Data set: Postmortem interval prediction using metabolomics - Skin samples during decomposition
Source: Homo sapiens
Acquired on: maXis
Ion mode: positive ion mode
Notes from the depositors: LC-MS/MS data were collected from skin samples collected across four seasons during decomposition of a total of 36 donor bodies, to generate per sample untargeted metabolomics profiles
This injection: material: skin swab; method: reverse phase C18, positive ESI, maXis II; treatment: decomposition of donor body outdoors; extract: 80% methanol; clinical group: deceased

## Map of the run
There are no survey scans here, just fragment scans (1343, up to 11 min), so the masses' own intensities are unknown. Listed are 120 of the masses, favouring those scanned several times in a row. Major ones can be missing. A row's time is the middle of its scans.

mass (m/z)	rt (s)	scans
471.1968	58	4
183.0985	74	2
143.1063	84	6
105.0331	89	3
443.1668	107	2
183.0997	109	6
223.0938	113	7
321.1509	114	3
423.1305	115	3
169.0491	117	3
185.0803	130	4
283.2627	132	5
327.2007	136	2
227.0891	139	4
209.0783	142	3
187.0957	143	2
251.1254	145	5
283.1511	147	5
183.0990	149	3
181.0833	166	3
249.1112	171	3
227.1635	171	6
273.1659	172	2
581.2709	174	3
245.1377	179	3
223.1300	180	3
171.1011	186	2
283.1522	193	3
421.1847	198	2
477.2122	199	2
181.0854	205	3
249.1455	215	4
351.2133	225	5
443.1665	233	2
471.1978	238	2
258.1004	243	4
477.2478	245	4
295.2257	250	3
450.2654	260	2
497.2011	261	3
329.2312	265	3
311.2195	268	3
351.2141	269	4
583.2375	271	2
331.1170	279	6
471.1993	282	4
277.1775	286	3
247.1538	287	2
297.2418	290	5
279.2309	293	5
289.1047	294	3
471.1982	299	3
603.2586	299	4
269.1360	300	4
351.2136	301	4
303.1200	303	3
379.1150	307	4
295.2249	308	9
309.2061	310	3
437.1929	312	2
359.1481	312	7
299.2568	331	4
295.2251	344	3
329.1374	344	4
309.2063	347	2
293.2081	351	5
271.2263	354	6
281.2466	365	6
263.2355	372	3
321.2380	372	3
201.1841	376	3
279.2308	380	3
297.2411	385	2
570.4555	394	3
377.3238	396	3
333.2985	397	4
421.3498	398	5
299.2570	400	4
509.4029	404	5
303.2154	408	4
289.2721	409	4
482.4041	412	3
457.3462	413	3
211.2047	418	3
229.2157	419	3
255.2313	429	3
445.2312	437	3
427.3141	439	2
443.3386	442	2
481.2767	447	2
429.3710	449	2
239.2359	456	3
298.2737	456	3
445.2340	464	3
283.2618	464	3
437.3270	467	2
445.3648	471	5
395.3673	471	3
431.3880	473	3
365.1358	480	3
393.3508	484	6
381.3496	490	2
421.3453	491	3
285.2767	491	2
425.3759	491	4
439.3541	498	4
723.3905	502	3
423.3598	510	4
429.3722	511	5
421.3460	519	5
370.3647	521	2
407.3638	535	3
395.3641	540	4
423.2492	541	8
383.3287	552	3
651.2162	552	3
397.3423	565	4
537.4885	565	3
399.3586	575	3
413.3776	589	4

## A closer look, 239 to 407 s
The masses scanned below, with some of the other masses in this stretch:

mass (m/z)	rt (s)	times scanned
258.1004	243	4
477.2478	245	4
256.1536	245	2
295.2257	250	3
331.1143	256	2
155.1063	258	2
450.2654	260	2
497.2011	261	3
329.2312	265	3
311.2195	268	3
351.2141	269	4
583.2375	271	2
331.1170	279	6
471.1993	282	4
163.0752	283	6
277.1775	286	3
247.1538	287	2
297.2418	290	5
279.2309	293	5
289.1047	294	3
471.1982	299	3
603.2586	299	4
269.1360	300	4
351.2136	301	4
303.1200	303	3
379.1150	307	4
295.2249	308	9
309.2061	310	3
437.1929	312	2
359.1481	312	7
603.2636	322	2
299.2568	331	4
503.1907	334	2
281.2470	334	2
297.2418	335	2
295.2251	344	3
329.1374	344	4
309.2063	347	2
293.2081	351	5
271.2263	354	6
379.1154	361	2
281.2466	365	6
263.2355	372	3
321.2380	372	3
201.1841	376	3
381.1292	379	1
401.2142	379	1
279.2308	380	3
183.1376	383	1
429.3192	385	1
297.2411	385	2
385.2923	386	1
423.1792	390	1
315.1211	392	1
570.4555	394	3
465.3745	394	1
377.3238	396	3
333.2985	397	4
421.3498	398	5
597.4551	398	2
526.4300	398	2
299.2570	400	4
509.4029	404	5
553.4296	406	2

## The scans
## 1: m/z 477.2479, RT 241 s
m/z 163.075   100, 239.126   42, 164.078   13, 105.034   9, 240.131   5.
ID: Composition C26H37O8+; not identified further. Likely class: Benzene and substituted derivatives.
Fragment ions:
  105.034 C7H5O+
  163.075 C10H11O2+
  239.126 C13H19O4+

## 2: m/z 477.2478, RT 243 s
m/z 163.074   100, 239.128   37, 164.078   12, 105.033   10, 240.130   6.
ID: Composition C26H37O8+; not identified further.
Fragment ions:
  105.033 C7H5O+
  163.074 C10H11O2+
  239.128 C13H19O4+

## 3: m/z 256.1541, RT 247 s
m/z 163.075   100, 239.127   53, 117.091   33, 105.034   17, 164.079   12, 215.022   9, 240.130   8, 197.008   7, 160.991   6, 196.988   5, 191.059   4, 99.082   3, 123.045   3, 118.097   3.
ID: Ion C13H22NO4+, likely [M+NH4]+ of C13H18O4; structure open.
Fragment ions:
  105.034 C7H5O+
  117.091 C6H13O2+
  163.075 C10H11O2+
  239.127 C13H19O4+ (NH3 lost)
Structure candidates for C13H18O4 [M+NH4]+, most likely first:
  1-(2-hydroxypropoxy)propan-2-yl benzoate, CC(O)COCC(C)OC(=O)c1ccccc1, p=28%
  1-(1-hydroxypropan-2-yloxy)propan-2-yl benzoate, CC(CO)OCC(C)OC(=O)c1ccccc1, p=9%
  2-(2-hydroxypropoxy)propyl benzoate, CC(O)COC(C)COC(=O)c1ccccc1, p=7%
  2-(1-hydroxypropan-2-yloxy)propyl benzoate, CC(CO)OC(C)COC(=O)c1ccccc1, p=3%
  none of these, p=53%

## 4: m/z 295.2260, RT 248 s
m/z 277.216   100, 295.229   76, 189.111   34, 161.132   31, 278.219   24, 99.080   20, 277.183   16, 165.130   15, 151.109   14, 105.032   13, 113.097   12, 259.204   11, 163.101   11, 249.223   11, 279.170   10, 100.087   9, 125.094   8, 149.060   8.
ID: Composition C18H31O3+; not identified further.
Fragment ions:
  99.080 C6H11O+
  105.032 C7H5O+
  113.097 C7H13O+
  149.060 C9H9O2+
  161.132 C12H17+
  249.223 C17H29O+ (CH2O2 lost)
  259.204 C18H27O+ (2 H2O lost)
  277.216 C18H29O2+ (H2O lost)
  295.229 C18H31O3+ (precursor)

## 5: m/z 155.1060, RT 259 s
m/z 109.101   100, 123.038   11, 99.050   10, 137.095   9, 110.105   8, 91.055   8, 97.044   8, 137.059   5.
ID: Ion C9H15O2+, likely [M+H]+ of C9H14O2; structure open.
Fragment ions:
  91.055 C7H7+
  109.101 C8H13+ (CH2O2 lost)
  137.095 C9H13O+ (H2O lost)
Structure candidates for C9H14O2 [M+H]+, most likely first:
  2-nonen-4-olide, CCCCCC1C=CC(=O)O1, p=43%
  2-butan-2-yl-2,3-dihydropyran-6-one, CCC(C)C1CC=CC(=O)O1, p=5%
  2-butyl-3-methyl-2H-furan-5-one, CCCCC1OC(=O)C=C1C, p=3%
  none of these, p=49%

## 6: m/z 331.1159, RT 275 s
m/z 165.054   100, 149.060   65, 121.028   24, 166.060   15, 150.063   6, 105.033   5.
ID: Ion C18H19O6+, likely [M+H]+ of C18H18O6; structure open.
Fragment ions:
  105.033 C7H5O+
  121.028 C7H5O2+
  149.060 C9H9O2+
  165.054 C9H9O3+
Structure candidates for C18H18O6 [M+H]+, most likely first:
  O=C(OCCOCCOC(=O)c1ccc(O)cc1)c1ccccc1 (in silico), p=15%
  O=C(OCCOCCOC(=O)c1ccccc1O)c1ccccc1 (in silico), p=3%
  none of these, p=82%

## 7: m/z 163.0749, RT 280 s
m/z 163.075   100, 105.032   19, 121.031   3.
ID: Composition C10H11O2+; not identified further. Possibly formed in the source.
Fragment ions:
  105.032 C7H5O+ (C3H6O lost)
  163.075 C10H11O2+ (precursor)

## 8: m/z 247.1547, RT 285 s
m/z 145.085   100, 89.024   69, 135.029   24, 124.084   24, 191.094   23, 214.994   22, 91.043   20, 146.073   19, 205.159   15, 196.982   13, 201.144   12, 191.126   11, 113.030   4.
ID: Ion C12H23O5+, likely [M+H]+ of C12H22O5; structure open.
Fragment ions:
  89.024 C3H5O3+
  135.029 C4H7O5+
  145.085 C7H13O3+
  191.094 C8H15O5+ (C4H8 lost)
  191.126 C9H19O4+ (C3H4O lost)
Structure candidates for C12H22O5 [M+H]+, most likely first:
  dibutyl (s)-malate, CCCCOC(=O)CC(O)C(=O)OCCCC, p=19%
  butyl 2-(2-butoxy-2-oxoethoxy)acetate, CCCCOC(=O)COCC(=O)OCCCC, p=6%
  none of these, p=75%

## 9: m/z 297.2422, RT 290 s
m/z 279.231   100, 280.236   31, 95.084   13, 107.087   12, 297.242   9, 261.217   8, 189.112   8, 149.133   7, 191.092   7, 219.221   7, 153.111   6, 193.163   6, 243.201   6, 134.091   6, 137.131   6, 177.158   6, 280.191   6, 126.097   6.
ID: Composition C18H33O3+; not identified further.
Fragment ions:
  95.084 C7H11+
  137.131 C10H17+
  149.133 C11H17+
  279.231 C18H31O2+ (H2O lost)
  297.242 C18H33O3+ (precursor)

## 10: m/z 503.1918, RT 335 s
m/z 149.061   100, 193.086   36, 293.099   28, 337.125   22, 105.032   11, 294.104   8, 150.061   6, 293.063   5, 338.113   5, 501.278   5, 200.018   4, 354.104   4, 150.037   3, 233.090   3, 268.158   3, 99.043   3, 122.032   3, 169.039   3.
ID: Ion C26H31O10+, likely [M+H]+ of C26H30O10; structure open.
Fragment ions:
  105.032 C7H5O+
  149.061 C9H9O2+
  193.086 C11H13O3+
  293.063 C14H13O7+
  293.099 C15H17O6+
Structure candidates for C26H30O10 [M+H]+, most likely first:
  O=C(CCC(=O)OCCOCCOC(=O)c1ccccc1)OCCOCCOC(=O)c1ccccc1 (in silico), p=22%
  none of these, p=78%

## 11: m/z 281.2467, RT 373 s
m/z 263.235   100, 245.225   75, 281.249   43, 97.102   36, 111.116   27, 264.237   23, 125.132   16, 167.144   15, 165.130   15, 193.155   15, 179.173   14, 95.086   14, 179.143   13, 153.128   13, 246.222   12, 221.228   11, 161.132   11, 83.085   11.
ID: Composition C18H33O2+; not identified further.
Fragment ions:
  83.085 C6H11+
  95.086 C7H11+
  97.102 C7H13+
  111.116 C8H15+
  125.132 C9H17+
  153.128 C10H17O+
  167.144 C11H19O+
  179.143 C12H19O+
  221.228 C16H29+ (C2H4O2 lost)
  245.225 C18H29+ (2 H2O lost)
  263.235 C18H31O+ (H2O lost)
  281.249 C18H33O2+ (precursor)

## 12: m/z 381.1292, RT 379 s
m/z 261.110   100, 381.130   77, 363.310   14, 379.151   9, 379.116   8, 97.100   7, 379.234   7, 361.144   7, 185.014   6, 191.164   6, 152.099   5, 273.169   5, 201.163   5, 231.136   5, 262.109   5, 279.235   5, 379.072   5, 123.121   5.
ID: Tentative composition C20H22NaO6+.
Fragment ions:
  97.100 C7H13+
  381.130 C20H22NaO6+ (precursor)

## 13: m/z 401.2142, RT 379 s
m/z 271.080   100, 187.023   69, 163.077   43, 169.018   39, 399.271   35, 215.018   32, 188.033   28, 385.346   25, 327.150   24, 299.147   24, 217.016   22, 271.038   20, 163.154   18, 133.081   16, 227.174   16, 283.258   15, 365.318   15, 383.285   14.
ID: Tentative composition C20H33O8+. A better scan would help confirm this. Some main peaks are unassigned, so the spectrum may be mixed.

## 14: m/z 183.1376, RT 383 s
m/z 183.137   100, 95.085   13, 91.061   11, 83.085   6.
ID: Ion C11H19O2+, likely [M+H]+ of C11H18O2; structure open.
Fragment ions:
  83.085 C6H11+
  95.085 C7H11+ (C4H8O2 lost)
  183.137 C11H19O2+ (precursor)
Structure candidates for C11H18O2 [M+H]+, most likely first:
  2-(1,7-dimethyl-7-bicyclo[2.2.1]heptanyl)acetic acid, CC12CCC(CC1)C2(C)CC(=O)O, p=7%
  (4-methyl-1-bicyclo[2.2.2]octanyl)methyl formate, CC12CCC(COC=O)(CC1)CC2, p=4%
  spiro[4.5]decane-8-carboxylic acid, O=C(O)C1CCC2(CCCC2)CC1, p=3%
  none of these, p=86%

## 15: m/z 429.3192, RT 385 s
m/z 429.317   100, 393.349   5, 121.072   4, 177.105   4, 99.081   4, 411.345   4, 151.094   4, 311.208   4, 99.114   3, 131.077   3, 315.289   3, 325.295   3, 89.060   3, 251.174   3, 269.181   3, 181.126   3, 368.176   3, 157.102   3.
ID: Composition C22H46NaO6+; not identified further. This ion alone may not settle the call.

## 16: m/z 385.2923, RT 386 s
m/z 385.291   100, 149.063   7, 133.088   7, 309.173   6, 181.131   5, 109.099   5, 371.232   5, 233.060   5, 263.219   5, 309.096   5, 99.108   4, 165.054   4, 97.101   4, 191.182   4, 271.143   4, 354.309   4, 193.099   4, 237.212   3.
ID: Tentative composition C22H41O5+. A better scan would help confirm this.

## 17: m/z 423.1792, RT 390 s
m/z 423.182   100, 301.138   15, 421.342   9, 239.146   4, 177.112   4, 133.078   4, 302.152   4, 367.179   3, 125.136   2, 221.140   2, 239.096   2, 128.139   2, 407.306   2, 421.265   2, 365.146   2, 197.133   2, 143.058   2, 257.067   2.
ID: Composition C23H28NaO6+; not identified further. A better scan would help confirm this.

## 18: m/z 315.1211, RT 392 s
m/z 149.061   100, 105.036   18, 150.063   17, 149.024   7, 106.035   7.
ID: [M+H]+ of C18H18O5, probably Diethylene glycol dibenzoate, O=C(OCCOCCOC(=O)c1ccccc1)c1ccccc1. A better scan would help confirm this.
Fragment ions:
  149.024 C8H5O3+
  149.061 C9H9O2+ (piece *CCOC(=O)c1ccccc1)
Structure candidates for C18H18O5 [M+H]+, most likely first:
  Diethylene glycol dibenzoate, O=C(OCCOCCOC(=O)c1ccccc1)c1ccccc1, p=87%
  none of these, p=13%

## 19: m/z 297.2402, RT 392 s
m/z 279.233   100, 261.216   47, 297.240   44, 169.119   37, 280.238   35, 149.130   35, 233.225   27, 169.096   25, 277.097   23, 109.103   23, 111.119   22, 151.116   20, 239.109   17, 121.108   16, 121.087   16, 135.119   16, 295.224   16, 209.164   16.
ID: Tentative composition C18H33O3+. Some main peaks are unassigned, so the spectrum may be mixed.

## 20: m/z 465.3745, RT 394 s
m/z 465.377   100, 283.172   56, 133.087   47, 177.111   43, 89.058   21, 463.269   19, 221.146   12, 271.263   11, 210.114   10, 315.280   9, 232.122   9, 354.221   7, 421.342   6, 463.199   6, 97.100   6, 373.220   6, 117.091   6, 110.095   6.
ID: Ion C25H53O7+, likely [M+H]+ of C25H52O7; structure open. A better scan would help confirm this.
Fragment ions:
  97.100 C7H13+
  117.091 C6H13O2+
  271.263 C17H35O2+
  283.172 C12H27O7+
  465.377 C25H53O7+ (precursor)
Structure candidates for C25H52O7 [M+H]+, most likely first:
  CCCCCCCCCCCCCOCCOCCOCCOCCOCCOCCO, p=23%
  CC(C)CCCCCCCCCCOCCOCCOCCOCCOCCOCCO, p=6%
  CCCCCCCC(CCCCC)OCCOCCOCCOCCOCCOCCO, p=5%
  CCCCCCCCC(CCCC)OCCOCCOCCOCCOCCOCCO, p=4%
  CCCCCCC(CCCCC)COCCOCCOCCOCCOCCOCCO, p=3%
  none of these, p=59%

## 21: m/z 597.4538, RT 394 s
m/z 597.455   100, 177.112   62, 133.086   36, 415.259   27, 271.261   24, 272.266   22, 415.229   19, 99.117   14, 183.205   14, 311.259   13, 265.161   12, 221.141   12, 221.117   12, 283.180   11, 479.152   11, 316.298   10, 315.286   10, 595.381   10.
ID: Tentative composition C31H65O10+.
Fragment ions:
  99.117 C7H15+
  133.086 C6H13O3+
  177.112 C8H17O4+
  221.117 C13H17O3+
  221.141 C10H21O5+
  265.161 C19H21O+
  271.261 C17H35O2+
  311.259 C19H35O3+
  597.455 C31H65O10+ (precursor)
Structure candidates for C31H64O10 [M+H]+, most likely first:
  CCCCCCCCCCCCCOCCOCCOCCOCCOCCOCCOCCOCCOCCO, p=10%
  CCCCCCCC(CCCCC)OCCOCCOCCOCCOCCOCCOCCOCCOCCO, p=6%
  CCCCCCCCCCC(C)COCCOCCOCCOCCOCCOCCOCCOCCOCCO, p=3%
  none of these, p=81%

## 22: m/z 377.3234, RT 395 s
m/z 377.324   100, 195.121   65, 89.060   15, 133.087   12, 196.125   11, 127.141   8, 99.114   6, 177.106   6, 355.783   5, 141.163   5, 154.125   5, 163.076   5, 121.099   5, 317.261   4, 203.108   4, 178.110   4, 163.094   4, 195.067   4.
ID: Ion C21H45O5+, likely [M+H]+ of C21H44O5; structure open. A better scan would help confirm this.
Fragment ions:
  141.163 C10H21+
  195.121 C8H19O5+
  377.324 C21H45O5+ (precursor)
Structure candidates for C21H44O5 [M+H]+, most likely first:
  2-[2-[2-(2-tridecoxyethoxy)ethoxy]ethoxy]ethanol, CCCCCCCCCCCCCOCCOCCOCCOCCO, p=30%
  1-[2-[2-[2-(2-hexoxyethoxy)ethoxy]ethoxy]ethoxy]heptane, CCCCCCCOCCOCCOCCOCCOCCCCCC, p=4%
  1-[2-[2-[2-(2-pentoxyethoxy)ethoxy]ethoxy]ethoxy]octane, CCCCCCCCOCCOCCOCCOCCOCCCCC, p=4%
  2-[2-[2-(2-tridecan-5-yloxyethoxy)ethoxy]ethoxy]ethanol, CCCCCCCCC(CCCC)OCCOCCOCCOCCO, p=3%
  2-[2-[2-(2-tridecan-7-yloxyethoxy)ethoxy]ethoxy]ethanol, CCCCCCC(CCCCCC)OCCOCCOCCOCCO, p=3%
  none of these, p=56%

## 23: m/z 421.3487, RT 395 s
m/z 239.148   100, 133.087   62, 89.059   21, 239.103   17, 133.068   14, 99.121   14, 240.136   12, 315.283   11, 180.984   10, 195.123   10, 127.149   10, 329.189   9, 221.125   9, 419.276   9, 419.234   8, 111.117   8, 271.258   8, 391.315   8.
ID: Ion C23H49O6+, likely [M+H]+ of C23H48O6; structure open. A better scan would help confirm this.
Fragment ions:
  111.117 C8H15+
  127.149 C9H19+
  195.123 C8H19O5+
  239.148 C10H23O6+

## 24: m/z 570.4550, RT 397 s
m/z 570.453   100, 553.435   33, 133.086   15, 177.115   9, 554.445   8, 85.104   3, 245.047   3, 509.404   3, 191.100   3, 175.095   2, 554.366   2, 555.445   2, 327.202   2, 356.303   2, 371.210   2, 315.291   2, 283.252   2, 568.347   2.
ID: Tentative composition C29H64NO9+. This ion alone may not settle the call.
Fragment ions:
  133.086 C6H13O3+
  175.095 C8H15O4+
  327.202 C14H31O8+
  509.404 C27H57O8+ (C2H7NO lost)
  553.435 C29H61O9+ (NH3 lost)
  570.453 C29H64NO9+ (precursor)

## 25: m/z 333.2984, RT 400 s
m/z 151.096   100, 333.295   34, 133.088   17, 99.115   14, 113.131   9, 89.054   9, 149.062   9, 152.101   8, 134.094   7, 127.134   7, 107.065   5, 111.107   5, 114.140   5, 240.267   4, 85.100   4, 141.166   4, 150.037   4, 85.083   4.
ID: Ion C19H41O4+, likely [M+H]+ of C19H40O4; structure open.
Fragment ions:
  85.100 C6H13+
  99.115 C7H15+
  113.131 C8H17+
  151.096 C6H15O4+
Structure candidates for C19H40O4 [M+H]+, most likely first:
  2-[2-(2-tridecoxyethoxy)ethoxy]ethanol, CCCCCCCCCCCCCOCCOCCOCCO, p=51%
  2-[2-[2-(11-methyldodecoxy)ethoxy]ethoxy]ethanol, CC(C)CCCCCCCCCCOCCOCCOCCO, p=5%
  none of these, p=44%

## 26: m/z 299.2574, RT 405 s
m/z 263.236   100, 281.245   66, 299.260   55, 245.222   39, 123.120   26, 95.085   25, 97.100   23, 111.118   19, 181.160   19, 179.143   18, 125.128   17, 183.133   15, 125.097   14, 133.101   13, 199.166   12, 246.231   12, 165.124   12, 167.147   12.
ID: Composition C18H35O3+; not identified further.
Fragment ions:
  95.085 C7H11+
  97.100 C7H13+
  111.118 C8H15+
  125.097 C8H13O+
  133.101 C10H13+
  181.160 C12H21O+
  263.236 C18H31O+ (2 H2O lost)
  281.245 C18H33O2+ (H2O lost)
  299.260 C18H35O3+ (precursor)
Structure candidates for C18H34O3 [M+H]+, most likely first:
  FA 18:1+1O, CCCCCCCCC1OC1CCCCCCCC(=O)O, p=24%
  10-Oxooctadecanoic acid, CCCCCCCCC(=O)CCCCCCCCC(=O)O, p=4%
  none of these, p=72%

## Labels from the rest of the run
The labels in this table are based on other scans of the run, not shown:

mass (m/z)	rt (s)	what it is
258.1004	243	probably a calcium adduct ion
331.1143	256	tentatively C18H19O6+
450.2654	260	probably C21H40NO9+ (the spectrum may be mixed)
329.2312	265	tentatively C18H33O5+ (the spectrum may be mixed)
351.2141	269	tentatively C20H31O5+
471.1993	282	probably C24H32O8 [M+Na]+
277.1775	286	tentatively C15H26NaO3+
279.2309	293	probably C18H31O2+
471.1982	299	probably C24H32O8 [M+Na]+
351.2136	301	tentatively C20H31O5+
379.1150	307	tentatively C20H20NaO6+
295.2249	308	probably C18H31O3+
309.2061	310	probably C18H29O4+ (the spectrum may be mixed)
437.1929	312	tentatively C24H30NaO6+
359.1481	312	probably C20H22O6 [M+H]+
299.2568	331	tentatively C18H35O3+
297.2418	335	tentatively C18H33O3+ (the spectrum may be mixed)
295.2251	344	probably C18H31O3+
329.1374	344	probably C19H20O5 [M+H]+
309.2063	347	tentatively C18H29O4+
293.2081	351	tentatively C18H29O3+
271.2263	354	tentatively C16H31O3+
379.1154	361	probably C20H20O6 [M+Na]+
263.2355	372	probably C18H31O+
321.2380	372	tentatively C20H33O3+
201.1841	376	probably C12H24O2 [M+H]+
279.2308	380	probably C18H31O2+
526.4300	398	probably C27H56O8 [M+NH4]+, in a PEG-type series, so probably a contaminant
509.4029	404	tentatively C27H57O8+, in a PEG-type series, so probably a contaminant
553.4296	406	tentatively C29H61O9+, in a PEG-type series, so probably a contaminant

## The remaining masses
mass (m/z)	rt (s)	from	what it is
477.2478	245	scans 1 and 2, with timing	probably [2M+H]+ of the molecule that gives 256.1536 (C13H18O4)
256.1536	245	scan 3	probably C13H18O4 [M+NH4]+
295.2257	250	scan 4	C18H31O3+
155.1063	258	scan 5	probably C9H14O2 [M+H]+
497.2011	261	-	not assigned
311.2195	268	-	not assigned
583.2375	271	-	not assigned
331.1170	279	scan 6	probably C18H18O6 [M+H]+
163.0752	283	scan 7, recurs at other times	C10H11O2+ (perhaps background, or a peak's tail)
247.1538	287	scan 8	probably C12H22O5 [M+H]+
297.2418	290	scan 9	C18H33O3+
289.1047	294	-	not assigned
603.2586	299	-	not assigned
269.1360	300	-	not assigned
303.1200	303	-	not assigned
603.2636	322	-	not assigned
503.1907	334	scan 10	probably C26H30O10 [M+H]+
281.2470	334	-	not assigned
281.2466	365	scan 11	C18H33O2+
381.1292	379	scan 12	tentatively C20H22NaO6+
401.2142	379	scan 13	tentatively C20H33O8+ (the spectrum may be mixed)
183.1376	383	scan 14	probably C11H18O2 [M+H]+
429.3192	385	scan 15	probably C22H46NaO6+
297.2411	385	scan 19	tentatively C18H33O3+ (the spectrum may be mixed)
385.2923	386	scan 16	tentatively C22H41O5+
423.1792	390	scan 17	probably C23H28NaO6+
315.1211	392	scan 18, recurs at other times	likely Diethylene glycol dibenzoate, C18H18O5 [M+H]+, usually a lab contaminant (perhaps background, or a peak's tail)
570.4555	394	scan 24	tentatively C29H64NO9+, in a PEG-type series, so probably a contaminant
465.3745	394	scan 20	probably C25H52O7 [M+H]+, in a PEG-type series, so probably a contaminant
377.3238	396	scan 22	probably C21H44O5 [M+H]+, in a PEG-type series, so probably a contaminant
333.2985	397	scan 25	probably C19H40O4 [M+H]+, in a PEG-type series, so probably a contaminant
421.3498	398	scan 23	probably C23H48O6 [M+H]+, in a PEG-type series, so probably a contaminant
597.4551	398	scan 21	tentatively C31H65O10+, in a PEG-type series, so probably a contaminant
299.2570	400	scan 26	C18H35O3+

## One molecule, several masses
- At 245 s, 2 masses probably come from one molecule, C13H18O4: 256.1536 [M+NH4]+ and 477.2478 [2M+H]+.